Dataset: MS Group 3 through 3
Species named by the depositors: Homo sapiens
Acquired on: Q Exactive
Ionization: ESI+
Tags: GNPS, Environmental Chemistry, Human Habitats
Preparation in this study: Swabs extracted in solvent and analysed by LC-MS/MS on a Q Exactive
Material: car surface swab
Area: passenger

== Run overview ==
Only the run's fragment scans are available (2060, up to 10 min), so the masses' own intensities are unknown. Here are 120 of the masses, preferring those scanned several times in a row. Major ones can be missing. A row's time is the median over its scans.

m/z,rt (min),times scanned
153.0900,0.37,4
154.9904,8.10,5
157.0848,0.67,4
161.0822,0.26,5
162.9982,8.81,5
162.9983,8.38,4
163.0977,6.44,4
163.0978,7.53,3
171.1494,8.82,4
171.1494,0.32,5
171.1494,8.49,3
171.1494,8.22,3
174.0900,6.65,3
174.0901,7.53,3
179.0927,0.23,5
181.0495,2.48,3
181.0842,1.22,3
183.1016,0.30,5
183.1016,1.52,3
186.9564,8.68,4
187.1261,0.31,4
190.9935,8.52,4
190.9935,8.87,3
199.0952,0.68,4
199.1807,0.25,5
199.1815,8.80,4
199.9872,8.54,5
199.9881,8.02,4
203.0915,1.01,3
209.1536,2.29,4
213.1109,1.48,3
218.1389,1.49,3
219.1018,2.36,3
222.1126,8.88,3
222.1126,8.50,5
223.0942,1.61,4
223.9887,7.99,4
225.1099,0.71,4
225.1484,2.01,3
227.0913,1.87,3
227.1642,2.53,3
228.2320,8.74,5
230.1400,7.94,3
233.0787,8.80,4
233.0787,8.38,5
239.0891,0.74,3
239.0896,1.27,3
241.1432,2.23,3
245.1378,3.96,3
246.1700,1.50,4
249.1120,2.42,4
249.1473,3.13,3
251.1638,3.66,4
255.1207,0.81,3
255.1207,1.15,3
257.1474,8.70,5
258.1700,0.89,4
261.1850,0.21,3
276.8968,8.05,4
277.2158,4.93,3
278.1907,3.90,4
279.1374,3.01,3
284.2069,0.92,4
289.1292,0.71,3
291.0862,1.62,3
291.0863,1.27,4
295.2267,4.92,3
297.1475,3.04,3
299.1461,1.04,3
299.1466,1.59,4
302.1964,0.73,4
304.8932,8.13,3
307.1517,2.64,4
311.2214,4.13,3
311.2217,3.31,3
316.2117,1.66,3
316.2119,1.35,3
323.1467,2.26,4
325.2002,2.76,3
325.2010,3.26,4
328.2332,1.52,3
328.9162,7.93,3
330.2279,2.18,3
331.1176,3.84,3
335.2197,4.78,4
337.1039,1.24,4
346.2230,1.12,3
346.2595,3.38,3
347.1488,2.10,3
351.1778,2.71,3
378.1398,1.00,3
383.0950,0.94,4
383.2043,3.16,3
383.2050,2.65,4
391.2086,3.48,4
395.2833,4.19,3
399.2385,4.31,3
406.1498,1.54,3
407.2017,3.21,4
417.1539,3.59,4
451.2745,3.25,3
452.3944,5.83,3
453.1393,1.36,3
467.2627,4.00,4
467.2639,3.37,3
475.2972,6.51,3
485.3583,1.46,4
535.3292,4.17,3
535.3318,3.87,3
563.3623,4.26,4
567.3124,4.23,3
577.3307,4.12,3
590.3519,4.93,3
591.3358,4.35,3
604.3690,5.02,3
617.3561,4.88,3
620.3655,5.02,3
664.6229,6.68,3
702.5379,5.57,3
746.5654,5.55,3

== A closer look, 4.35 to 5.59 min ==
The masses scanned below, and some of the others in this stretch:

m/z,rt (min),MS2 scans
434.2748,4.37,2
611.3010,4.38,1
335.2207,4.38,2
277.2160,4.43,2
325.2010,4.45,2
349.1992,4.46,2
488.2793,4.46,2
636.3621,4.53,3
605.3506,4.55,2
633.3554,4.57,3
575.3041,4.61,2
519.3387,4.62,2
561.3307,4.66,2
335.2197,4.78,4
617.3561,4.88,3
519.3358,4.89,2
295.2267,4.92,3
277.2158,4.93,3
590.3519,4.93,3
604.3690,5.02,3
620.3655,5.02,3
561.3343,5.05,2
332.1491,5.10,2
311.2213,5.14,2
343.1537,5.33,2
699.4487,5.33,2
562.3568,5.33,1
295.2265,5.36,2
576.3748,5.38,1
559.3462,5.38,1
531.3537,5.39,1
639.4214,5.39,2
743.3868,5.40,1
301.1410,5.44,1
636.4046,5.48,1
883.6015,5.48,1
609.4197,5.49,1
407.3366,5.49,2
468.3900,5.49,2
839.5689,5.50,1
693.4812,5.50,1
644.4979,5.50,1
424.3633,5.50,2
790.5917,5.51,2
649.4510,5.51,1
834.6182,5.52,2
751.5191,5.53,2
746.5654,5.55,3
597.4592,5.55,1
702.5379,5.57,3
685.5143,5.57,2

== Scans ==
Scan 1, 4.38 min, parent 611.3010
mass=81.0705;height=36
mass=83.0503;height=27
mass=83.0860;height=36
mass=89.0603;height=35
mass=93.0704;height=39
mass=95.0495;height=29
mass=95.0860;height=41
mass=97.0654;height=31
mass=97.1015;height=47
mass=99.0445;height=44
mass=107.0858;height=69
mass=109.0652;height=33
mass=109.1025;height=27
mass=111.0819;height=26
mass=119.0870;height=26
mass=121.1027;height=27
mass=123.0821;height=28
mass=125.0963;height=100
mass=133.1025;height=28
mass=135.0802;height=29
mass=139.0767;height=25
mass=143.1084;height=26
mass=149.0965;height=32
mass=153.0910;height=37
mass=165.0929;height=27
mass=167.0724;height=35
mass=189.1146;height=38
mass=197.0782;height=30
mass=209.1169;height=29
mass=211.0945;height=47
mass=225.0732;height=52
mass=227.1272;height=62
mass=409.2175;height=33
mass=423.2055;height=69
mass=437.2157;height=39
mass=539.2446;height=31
Best ion formula, uncertain: C29H48NaO12+.
Assigned peaks:
m/z 81.0705 C6H9+
m/z 83.0860 C6H11+
m/z 89.0603 C4H9O2+
m/z 93.0704 C7H9+
m/z 95.0495 C6H7O+
m/z 95.0860 C7H11+
m/z 97.0654 C6H9O+
m/z 97.1015 C7H13+
m/z 99.0445 C5H7O2+
m/z 107.0858 C8H11+
m/z 109.0652 C7H9O+
m/z 153.0910 C9H13O2+
m/z 197.0782 C8H14NaO4+
m/z 209.1169 C12H17O3+
m/z 211.0945 C9H16NaO4+
m/z 225.0732 C9H14NaO5+
m/z 227.1272 C12H19O4+
m/z 539.2446 C25H40NaO11+ (loss of C4H8O)

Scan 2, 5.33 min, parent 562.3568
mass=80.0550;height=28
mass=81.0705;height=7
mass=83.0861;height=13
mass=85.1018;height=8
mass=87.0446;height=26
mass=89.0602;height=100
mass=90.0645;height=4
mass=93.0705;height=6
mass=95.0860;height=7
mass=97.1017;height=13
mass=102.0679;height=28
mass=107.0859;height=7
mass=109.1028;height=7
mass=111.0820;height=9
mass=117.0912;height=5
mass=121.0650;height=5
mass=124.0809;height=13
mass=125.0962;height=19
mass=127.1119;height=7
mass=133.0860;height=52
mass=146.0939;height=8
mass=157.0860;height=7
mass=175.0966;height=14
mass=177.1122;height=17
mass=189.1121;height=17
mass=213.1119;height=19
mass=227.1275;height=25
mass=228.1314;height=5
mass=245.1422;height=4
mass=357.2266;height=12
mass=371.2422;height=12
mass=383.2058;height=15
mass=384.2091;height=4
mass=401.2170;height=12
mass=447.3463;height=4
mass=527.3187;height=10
Best ion formula, uncertain: C28H52NO10+.
Assigned peaks:
m/z 81.0705 C6H9+
m/z 83.0861 C6H11+
m/z 85.1018 C6H13+
m/z 87.0446 C4H7O2+
m/z 89.0602 C4H9O2+
m/z 93.0705 C7H9+
m/z 95.0860 C7H11+
m/z 97.1017 C7H13+
m/z 107.0859 C8H11+
m/z 117.0912 C6H13O2+
m/z 121.0650 C8H9O+
m/z 127.1119 C8H15O+
m/z 157.0860 C8H13O3+
m/z 175.0966 C8H15O4+
m/z 177.1122 C8H17O4+
m/z 189.1121 C9H17O4+
m/z 213.1119 C11H17O4+
m/z 227.1275 C12H19O4+
m/z 357.2266 C19H33O6+
m/z 371.2422 C20H35O6+ (loss of C8H17NO4)
m/z 401.2170 C20H33O8+ (loss of C8H19NO2)

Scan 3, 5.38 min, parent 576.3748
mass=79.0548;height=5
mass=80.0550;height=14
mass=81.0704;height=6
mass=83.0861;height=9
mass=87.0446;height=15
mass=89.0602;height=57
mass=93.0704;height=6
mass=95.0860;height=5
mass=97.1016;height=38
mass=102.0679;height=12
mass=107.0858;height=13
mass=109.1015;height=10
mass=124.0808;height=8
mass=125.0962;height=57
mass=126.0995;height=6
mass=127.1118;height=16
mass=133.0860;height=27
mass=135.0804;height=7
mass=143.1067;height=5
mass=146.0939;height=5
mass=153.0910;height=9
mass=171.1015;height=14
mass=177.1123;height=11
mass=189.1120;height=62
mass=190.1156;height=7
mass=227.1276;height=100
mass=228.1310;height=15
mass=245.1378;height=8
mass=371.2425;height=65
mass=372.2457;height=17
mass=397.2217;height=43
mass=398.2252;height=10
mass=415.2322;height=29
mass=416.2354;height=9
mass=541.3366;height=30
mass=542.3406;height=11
Best ion formula, uncertain: C29H54NO10+.
Assigned peaks:
m/z 79.0548 C6H7+
m/z 81.0704 C6H9+
m/z 83.0861 C6H11+
m/z 87.0446 C4H7O2+
m/z 89.0602 C4H9O2+
m/z 93.0704 C7H9+
m/z 95.0860 C7H11+
m/z 97.1016 C7H13+
m/z 107.0858 C8H11+
m/z 109.1015 C8H13+
m/z 127.1118 C8H15O+
m/z 143.1067 C8H15O2+
m/z 153.0910 C9H13O2+
m/z 171.1015 C9H15O3+
m/z 177.1123 C8H17O4+
m/z 189.1120 C9H17O4+
m/z 227.1276 C12H19O4+
m/z 245.1378 C12H21O5+
m/z 371.2425 C20H35O6+
m/z 415.2322 C21H35O8+ (loss of C8H19NO2)
m/z 541.3366 C29H49O9+ (loss of H2O + NH3)

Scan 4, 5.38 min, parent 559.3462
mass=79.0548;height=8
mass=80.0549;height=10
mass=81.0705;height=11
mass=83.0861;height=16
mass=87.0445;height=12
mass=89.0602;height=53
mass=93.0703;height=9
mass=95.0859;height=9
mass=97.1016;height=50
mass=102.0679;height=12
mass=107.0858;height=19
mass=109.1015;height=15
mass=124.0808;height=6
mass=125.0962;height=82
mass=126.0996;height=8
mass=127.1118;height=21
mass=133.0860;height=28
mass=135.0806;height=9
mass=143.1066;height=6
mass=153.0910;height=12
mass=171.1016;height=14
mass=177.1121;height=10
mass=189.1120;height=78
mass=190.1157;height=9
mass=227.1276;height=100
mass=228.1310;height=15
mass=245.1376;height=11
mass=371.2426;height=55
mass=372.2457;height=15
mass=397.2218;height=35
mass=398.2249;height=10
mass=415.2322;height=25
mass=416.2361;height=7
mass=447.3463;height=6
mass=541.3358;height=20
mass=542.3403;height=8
Best ion formula, uncertain: C29H51O10+.
Assigned peaks:
m/z 79.0548 C6H7+
m/z 81.0705 C6H9+
m/z 83.0861 C6H11+
m/z 87.0445 C4H7O2+
m/z 89.0602 C4H9O2+
m/z 93.0703 C7H9+
m/z 95.0859 C7H11+
m/z 97.1016 C7H13+
m/z 107.0858 C8H11+
m/z 109.1015 C8H13+
m/z 127.1118 C8H15O+
m/z 143.1066 C8H15O2+
m/z 153.0910 C9H13O2+
m/z 171.1016 C9H15O3+
m/z 177.1121 C8H17O4+
m/z 189.1120 C9H17O4+
m/z 227.1276 C12H19O4+
m/z 245.1376 C12H21O5+
m/z 371.2426 C20H35O6+ (loss of C9H16O4)
m/z 397.2218 C21H33O7+ (loss of C8H18O3)
m/z 415.2322 C21H35O8+ (loss of C8H16O2)
m/z 447.3463 C28H47O4+ (loss of CH4O6)
m/z 541.3358 C29H49O9+ (loss of H2O)

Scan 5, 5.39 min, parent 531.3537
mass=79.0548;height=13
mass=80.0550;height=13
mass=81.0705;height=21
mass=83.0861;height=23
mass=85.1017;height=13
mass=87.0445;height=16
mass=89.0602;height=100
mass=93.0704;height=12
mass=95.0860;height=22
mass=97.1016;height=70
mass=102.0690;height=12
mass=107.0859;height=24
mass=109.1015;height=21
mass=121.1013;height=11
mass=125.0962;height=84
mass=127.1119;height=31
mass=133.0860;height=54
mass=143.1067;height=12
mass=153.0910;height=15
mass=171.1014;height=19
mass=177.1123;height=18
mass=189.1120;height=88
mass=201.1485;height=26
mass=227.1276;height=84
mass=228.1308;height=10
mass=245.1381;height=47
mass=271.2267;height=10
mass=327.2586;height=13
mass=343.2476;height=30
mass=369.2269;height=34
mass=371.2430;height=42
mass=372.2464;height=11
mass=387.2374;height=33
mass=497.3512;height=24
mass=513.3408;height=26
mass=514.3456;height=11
Best ion formula, uncertain: C28H51O9+.
Assigned peaks:
m/z 79.0548 C6H7+
m/z 81.0705 C6H9+
m/z 83.0861 C6H11+
m/z 85.1017 C6H13+
m/z 87.0445 C4H7O2+
m/z 89.0602 C4H9O2+
m/z 93.0704 C7H9+
m/z 95.0860 C7H11+
m/z 97.1016 C7H13+
m/z 107.0859 C8H11+
m/z 109.1015 C8H13+
m/z 127.1119 C8H15O+
m/z 143.1067 C8H15O2+
m/z 153.0910 C9H13O2+
m/z 171.1014 C9H15O3+
m/z 177.1123 C8H17O4+
m/z 189.1120 C9H17O4+
m/z 201.1485 C11H21O3+
m/z 227.1276 C12H19O4+
m/z 245.1381 C12H21O5+
m/z 271.2267 C16H31O3+
m/z 343.2476 C19H35O5+ (loss of C9H16O4)
m/z 369.2269 C20H33O6+ (loss of C8H18O3)
m/z 371.2430 C20H35O6+ (loss of C8H16O3)
m/z 387.2374 C20H35O7+ (loss of C8H16O2)
m/z 513.3408 C28H49O8+ (loss of H2O)

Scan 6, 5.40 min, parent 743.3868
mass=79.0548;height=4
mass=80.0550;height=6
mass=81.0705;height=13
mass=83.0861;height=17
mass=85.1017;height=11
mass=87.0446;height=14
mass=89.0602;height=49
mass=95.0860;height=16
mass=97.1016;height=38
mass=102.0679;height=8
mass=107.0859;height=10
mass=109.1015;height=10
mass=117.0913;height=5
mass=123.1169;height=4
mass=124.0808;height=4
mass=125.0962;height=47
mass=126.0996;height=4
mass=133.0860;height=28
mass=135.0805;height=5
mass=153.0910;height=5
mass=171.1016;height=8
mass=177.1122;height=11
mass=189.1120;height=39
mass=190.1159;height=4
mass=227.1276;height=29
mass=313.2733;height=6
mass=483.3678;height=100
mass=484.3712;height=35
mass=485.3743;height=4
Candidate ion formulas, none certain: C37H59O15+ 0.17. Fragments with one fitting formula: 171.1016 C9H15O3+, 117.0913 C6H13O2+, 109.1015 C8H13+, 107.0859 C8H11+, 97.1016 C7H13+, 95.0860 C7H11+, 89.0602 C4H9O2+, 87.0446 C4H7O2+, 85.1017 C6H13+, 83.0861 C6H11+, 81.0705 C6H9+.

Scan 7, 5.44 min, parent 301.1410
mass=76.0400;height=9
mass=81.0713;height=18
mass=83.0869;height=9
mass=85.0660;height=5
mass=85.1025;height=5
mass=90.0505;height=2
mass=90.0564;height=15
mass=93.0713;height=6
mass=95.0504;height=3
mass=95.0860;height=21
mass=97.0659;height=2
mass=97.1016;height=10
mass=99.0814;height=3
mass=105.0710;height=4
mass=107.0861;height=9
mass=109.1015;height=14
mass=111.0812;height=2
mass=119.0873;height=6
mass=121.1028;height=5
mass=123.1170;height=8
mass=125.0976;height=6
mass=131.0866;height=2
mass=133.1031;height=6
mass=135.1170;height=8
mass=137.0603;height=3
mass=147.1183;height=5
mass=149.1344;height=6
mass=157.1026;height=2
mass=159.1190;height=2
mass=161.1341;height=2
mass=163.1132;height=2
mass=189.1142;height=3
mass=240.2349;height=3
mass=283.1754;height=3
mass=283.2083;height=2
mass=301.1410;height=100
Best ion formula, uncertain: C16H22NaO4+. The call may need more than this one scan.

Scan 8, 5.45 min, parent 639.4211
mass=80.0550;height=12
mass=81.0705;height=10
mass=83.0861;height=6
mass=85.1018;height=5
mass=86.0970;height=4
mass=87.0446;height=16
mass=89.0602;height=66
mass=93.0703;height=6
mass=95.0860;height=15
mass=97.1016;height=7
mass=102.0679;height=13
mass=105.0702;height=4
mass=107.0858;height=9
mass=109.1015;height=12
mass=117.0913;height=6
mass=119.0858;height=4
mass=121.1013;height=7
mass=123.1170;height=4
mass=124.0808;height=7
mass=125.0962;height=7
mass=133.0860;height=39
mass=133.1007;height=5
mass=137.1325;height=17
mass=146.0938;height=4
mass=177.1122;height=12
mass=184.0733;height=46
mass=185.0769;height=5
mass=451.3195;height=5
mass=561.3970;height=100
Fragments with one fitting formula: 137.1325 C10H17+, 117.0913 C6H13O2+, 109.1015 C8H13+, 107.0858 C8H11+, 97.1016 C7H13+, 95.0860 C7H11+, 93.0703 C7H9+, 89.0602 C4H9O2+, 87.0446 C4H7O2+, 85.1018 C6H13+, 83.0861 C6H11+, 81.0705 C6H9+.

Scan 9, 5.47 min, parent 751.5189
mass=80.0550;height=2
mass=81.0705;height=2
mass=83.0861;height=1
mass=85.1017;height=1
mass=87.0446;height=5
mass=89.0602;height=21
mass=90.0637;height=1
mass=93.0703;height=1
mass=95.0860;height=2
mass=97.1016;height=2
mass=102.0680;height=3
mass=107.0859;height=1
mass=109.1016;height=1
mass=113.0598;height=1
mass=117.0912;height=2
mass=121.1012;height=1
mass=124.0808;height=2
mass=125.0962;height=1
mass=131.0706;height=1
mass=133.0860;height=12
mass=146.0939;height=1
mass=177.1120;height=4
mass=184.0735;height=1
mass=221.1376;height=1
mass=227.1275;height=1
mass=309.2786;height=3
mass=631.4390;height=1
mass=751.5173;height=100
Likely formula C37H76O13 ([M+Na]+, ion C37H76NaO13+). Another ion of the same compound would help confirm this. Confidence 0.71.
Assigned peaks:
m/z 81.0705 C6H9+
m/z 83.0861 C6H11+
m/z 85.1017 C6H13+
m/z 87.0446 C4H7O2+
m/z 89.0602 C4H9O2+
m/z 93.0703 C7H9+
m/z 95.0860 C7H11+
m/z 97.1016 C7H13+
m/z 107.0859 C8H11+
m/z 109.1016 C8H13+
m/z 113.0598 C6H9O2+
m/z 117.0912 C6H13O2+
m/z 131.0706 C6H11O3+
m/z 177.1120 C8H17O4+
m/z 221.1376 C10H21O5+
m/z 227.1275 C12H19O4+
m/z 309.2786 C20H37O2+
m/z 631.4390 C32H64NaO10+ (loss of C5H12O3)
m/z 751.5173 C37H76NaO13+ (precursor)

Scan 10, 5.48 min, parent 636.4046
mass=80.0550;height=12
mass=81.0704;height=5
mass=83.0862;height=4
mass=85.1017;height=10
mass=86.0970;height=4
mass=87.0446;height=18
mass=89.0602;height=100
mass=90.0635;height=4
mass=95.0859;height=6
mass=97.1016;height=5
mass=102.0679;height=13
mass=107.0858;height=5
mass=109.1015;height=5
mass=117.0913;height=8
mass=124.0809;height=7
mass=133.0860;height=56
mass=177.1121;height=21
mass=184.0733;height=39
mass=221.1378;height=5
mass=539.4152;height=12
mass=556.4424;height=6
Fragments with one fitting formula: 117.0913 C6H13O2+, 95.0859 C7H11+, 89.0602 C4H9O2+, 87.0446 C4H7O2+, 85.1017 C6H13+.

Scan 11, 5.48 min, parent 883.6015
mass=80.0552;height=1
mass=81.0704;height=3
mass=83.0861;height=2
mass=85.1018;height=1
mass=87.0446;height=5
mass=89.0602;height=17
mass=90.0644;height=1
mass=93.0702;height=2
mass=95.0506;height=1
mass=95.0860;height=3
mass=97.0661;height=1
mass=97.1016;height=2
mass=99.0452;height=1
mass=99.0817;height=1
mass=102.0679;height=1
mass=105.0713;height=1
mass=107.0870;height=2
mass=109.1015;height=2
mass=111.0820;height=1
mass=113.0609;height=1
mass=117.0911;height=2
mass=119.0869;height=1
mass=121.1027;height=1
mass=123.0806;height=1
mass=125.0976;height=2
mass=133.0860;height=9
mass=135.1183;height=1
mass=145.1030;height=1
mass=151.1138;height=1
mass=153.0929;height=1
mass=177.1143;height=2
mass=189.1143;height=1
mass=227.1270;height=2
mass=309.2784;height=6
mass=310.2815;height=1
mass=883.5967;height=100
Fragments with one fitting formula: 117.0911 C6H13O2+, 109.1015 C8H13+, 97.1016 C7H13+, 95.0860 C7H11+, 93.0702 C7H9+, 89.0602 C4H9O2+, 87.0446 C4H7O2+, 85.1018 C6H13+, 83.0861 C6H11+, 81.0704 C6H9+.

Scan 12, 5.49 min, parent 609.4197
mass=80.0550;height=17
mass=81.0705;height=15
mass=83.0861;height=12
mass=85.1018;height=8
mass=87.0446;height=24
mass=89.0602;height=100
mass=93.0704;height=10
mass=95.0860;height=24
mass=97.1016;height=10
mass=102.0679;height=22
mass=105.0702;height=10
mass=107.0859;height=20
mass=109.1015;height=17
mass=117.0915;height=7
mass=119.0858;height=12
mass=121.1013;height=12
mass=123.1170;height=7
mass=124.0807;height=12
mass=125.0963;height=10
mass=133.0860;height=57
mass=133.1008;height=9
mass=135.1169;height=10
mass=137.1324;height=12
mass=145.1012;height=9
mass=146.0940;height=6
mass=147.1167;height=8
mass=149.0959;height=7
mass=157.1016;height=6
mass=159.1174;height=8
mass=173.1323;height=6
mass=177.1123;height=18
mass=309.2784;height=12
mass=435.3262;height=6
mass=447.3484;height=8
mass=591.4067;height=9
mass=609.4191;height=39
Candidate ion formulas, none certain: C31H61O11+ 0.78. The first would be C31H60O11 as [M+H]+. If C31H61O11+: assigned product ions: 447.3484 C28H47O4+, 309.2784 C20H37O2+, 177.1123 C8H17O4+, 173.1323 C13H17+, 159.1174 C12H15+, 157.1016 C12H13+, 147.1167 C11H15+, 145.1012 C11H13+, 137.1324 C10H17+, 135.1169 C10H15+, 123.1170 C9H15+, 119.0858 C9H11+, 117.0915 C6H13O2+, 109.1015 C8H13+, 107.0859 C8H11+, 105.0702 C8H9+, 97.1016 C7H13+, 95.0860 C7H11+, 93.0704 C7H9+, 89.0602 C4H9O2+, 87.0446 C4H7O2+, 85.1018 C6H13+, 83.0861 C6H11+, 81.0705 C6H9+.

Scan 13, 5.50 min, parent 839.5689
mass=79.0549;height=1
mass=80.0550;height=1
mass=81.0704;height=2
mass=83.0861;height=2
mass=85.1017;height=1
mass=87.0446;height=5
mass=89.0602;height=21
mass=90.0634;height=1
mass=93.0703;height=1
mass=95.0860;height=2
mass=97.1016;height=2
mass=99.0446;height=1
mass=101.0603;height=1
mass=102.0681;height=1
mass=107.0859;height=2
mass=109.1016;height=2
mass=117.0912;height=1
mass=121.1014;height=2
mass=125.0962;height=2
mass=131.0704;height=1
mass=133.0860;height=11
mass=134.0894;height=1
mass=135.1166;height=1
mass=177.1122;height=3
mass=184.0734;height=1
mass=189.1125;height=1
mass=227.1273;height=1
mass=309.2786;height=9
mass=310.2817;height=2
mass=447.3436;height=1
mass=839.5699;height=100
Likely formula C41H84O15 ([M+Na]+, ion C41H84NaO15+). Confidence 0.77. Class: Organooxygen compounds. Another ion of the same compound would help confirm this.
Assigned peaks:
m/z 79.0549 C6H7+
m/z 81.0704 C6H9+
m/z 83.0861 C6H11+
m/z 85.1017 C6H13+
m/z 87.0446 C4H7O2+
m/z 89.0602 C4H9O2+
m/z 93.0703 C7H9+
m/z 95.0860 C7H11+
m/z 97.1016 C7H13+
m/z 99.0446 C5H7O2+
m/z 101.0603 C5H9O2+
m/z 107.0859 C8H11+
m/z 109.1016 C8H13+
m/z 117.0912 C6H13O2+
m/z 131.0704 C6H11O3+
m/z 135.1166 C10H15+
m/z 177.1122 C8H17O4+
m/z 189.1125 C9H17O4+
m/z 227.1273 C12H19O4+
m/z 309.2786 C20H37O2+
m/z 839.5699 C41H84NaO15+ (precursor)

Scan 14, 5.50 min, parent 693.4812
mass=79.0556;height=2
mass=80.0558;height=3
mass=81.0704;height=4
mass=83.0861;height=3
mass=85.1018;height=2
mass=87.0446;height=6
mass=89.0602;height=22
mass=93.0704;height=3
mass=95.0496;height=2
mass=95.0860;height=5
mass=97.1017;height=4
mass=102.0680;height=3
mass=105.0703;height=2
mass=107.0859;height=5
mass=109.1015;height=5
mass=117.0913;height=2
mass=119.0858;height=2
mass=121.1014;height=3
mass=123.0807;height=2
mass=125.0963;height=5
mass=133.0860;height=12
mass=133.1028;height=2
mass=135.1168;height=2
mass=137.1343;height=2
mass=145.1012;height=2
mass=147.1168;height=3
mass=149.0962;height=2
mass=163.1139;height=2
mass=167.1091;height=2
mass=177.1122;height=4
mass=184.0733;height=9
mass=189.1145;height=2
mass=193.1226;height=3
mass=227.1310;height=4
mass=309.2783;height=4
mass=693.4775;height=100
Candidate ion formulas, none certain: C35H70N2O9P+ 0.43. Fragments with one fitting formula: 147.1168 C11H15+, 145.1012 C11H13+, 135.1168 C10H15+, 119.0858 C9H11+, 117.0913 C6H13O2+, 109.1015 C8H13+, 107.0859 C8H11+, 105.0703 C8H9+, 97.1017 C7H13+, 95.0860 C7H11+, 95.0496 C6H7O+, 93.0704 C7H9+, 89.0602 C4H9O2+, 87.0446 C4H7O2+, 85.1018 C6H13+, 83.0861 C6H11+, 81.0704 C6H9+.

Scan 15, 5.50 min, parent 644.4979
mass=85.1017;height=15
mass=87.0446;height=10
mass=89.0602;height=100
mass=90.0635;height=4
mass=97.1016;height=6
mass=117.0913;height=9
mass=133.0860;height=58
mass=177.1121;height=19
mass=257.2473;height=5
[M+NH4]+ of C32H66O11; a weak lead is CCCCCCCCCCCCOCCOCCOCCOCCOCCOCCOCCOCCOCCOCCO or something close to it. Confidence 0.65. Class: Organooxygen compounds.
Assigned peaks:
m/z 85.1017 C6H13+
m/z 87.0446 C4H7O2+
m/z 89.0602 C4H9O2+
m/z 97.1016 C7H13+
m/z 117.0913 C6H13O2+
m/z 177.1121 C8H17O4+
m/z 257.2473 C16H33O2+

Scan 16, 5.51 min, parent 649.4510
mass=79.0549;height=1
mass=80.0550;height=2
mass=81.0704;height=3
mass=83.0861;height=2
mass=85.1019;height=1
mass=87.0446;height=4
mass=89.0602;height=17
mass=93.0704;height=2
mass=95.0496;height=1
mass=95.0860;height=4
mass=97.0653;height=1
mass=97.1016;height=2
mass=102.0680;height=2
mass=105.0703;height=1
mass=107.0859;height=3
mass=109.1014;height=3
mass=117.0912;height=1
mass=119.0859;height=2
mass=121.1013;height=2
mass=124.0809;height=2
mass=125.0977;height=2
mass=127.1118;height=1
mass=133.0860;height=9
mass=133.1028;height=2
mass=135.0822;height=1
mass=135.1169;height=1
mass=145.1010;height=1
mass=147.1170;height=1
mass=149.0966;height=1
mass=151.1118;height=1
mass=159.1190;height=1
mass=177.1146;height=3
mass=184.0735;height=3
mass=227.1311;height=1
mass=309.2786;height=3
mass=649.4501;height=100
Appears at about the same time as scan 15, and the two masses fit one molecule, C32H66O11, as [M+NH4]+ there and [M+Na]+ here. [M+Na]+ of C32H66O11; a weak lead is CCCCCCCCCCCCOCCOCCOCCOCCOCCOCCOCCOCCOCCOCCO or something close to it. Confidence 0.61. Class: Organooxygen compounds. Another ion of the same compound would help confirm this.
Assigned peaks:
m/z 79.0549 C6H7+
m/z 81.0704 C6H9+
m/z 83.0861 C6H11+
m/z 85.1019 C6H13+
m/z 87.0446 C4H7O2+
m/z 89.0602 C4H9O2+
m/z 93.0704 C7H9+
m/z 95.0496 C6H7O+
m/z 95.0860 C7H11+
m/z 97.0653 C6H9O+
m/z 97.1016 C7H13+
m/z 105.0703 C8H9+
m/z 107.0859 C8H11+
m/z 109.1014 C8H13+
m/z 117.0912 C6H13O2+
m/z 119.0859 C9H11+
m/z 127.1118 C8H15O+
m/z 135.1169 C10H15+
m/z 145.1010 C11H13+
m/z 147.1170 C11H15+
m/z 151.1118 C10H15O+
m/z 309.2786 C20H37O2+
m/z 649.4501 C32H66NaO11+ (precursor)

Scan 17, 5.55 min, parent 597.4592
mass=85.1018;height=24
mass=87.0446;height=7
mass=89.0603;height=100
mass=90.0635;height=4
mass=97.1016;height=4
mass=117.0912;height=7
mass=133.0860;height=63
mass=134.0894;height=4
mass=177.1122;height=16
Best ion formula, uncertain: C31H65O10+. The call may need more than this one scan. Confidence 0.65.
Assigned peaks:
m/z 85.1018 C6H13+
m/z 87.0446 C4H7O2+
m/z 89.0603 C4H9O2+
m/z 97.1016 C7H13+
m/z 117.0912 C6H13O2+
m/z 177.1122 C8H17O4+
Possible structures for C31H64O10 [M+H]+ (probability):
CCCCOC(C)COC(C)COC(C)COC(C)COC(C)COC(C)COC(C)COC(C)COC(C)CO: 0.09
CCCCOCC(C)OCC(C)OCC(C)OCC(C)OCC(C)OCC(C)OCC(C)OCC(C)OCC(C)O: 0.08
none of these: 0.83

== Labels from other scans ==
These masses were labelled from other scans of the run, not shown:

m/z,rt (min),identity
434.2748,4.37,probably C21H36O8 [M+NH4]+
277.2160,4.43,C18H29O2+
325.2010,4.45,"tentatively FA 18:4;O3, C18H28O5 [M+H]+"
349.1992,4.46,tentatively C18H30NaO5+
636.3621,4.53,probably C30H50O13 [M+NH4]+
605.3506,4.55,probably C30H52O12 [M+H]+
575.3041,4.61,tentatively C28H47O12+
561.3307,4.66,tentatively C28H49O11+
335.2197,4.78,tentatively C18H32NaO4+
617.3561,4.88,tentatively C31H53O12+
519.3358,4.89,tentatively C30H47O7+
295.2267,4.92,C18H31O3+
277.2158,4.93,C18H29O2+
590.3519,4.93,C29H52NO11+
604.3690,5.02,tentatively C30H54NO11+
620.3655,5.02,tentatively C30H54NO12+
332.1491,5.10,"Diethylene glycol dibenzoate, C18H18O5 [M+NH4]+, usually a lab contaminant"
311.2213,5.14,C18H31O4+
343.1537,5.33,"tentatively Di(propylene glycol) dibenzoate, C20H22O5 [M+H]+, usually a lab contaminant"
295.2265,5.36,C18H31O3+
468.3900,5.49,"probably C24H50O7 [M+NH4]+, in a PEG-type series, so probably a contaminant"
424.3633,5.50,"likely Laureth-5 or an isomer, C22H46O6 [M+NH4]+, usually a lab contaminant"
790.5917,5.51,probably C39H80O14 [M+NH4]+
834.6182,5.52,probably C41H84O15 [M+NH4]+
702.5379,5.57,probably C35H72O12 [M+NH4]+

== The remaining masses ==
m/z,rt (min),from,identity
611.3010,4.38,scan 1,tentatively C29H48NaO12+
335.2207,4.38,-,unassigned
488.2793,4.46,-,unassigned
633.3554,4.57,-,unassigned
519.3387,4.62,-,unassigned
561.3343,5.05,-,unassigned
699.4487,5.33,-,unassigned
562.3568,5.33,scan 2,tentatively C28H52NO10+
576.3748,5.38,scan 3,tentatively C29H54NO10+
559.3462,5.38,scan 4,tentatively C29H51O10+
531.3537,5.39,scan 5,tentatively C28H51O9+
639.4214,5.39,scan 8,unassigned
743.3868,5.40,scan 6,unassigned
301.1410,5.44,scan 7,tentatively C16H22NaO4+
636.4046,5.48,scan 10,unassigned
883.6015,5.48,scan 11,unassigned
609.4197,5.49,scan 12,unassigned
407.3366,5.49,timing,"probably [M+H]+ of the molecule that gives 424.3633 (likely Laureth-5 or an isomer), usually a lab contaminant"
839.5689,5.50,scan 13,probably C41H84O15 [M+Na]+
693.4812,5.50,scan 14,unassigned
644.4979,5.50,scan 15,"tentatively CCCCCCCCCCCCOCCOCCOCCOCCOCCOCCOCCOCCOCCOCCO or an isomer, C32H66O11 [M+NH4]+, usually a lab contaminant"
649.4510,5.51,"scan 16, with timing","probably [M+Na]+ of the molecule that gives 644.4979 (tentatively CCCCCCCCCCCCOCCOCCOCCOCCOCCOCCOCCOCCOCCOCCO or an isomer), usually a lab contaminant"
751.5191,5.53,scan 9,probably C37H76O13 [M+Na]+
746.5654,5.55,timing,probably [M+NH4]+ of the molecule that gives 751.5191 (C37H76O13)
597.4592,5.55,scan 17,"tentatively C31H65O10+, in a PEG-type series, so probably a contaminant"
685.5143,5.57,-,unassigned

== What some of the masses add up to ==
- At 5.50 min, 2 masses probably come from one molecule, tentatively CCCCCCCCCCCCOCCOCCOCCOCCOCCOCCOCCOCCOCCOCCO or an isomer (C32H66O11), usually a lab contaminant: 644.4979 [M+NH4]+ and 649.4510 [M+Na]+.
- At 5.50 min, 2 masses probably come from one molecule, likely Laureth-5 or an isomer (C22H46O6), usually a lab contaminant: 424.3633 [M+NH4]+ and 407.3366 [M+H]+.
- At 5.53 min, 2 masses probably come from one molecule, C37H76O13: 751.5191 [M+Na]+ and 746.5654 [M+NH4]+.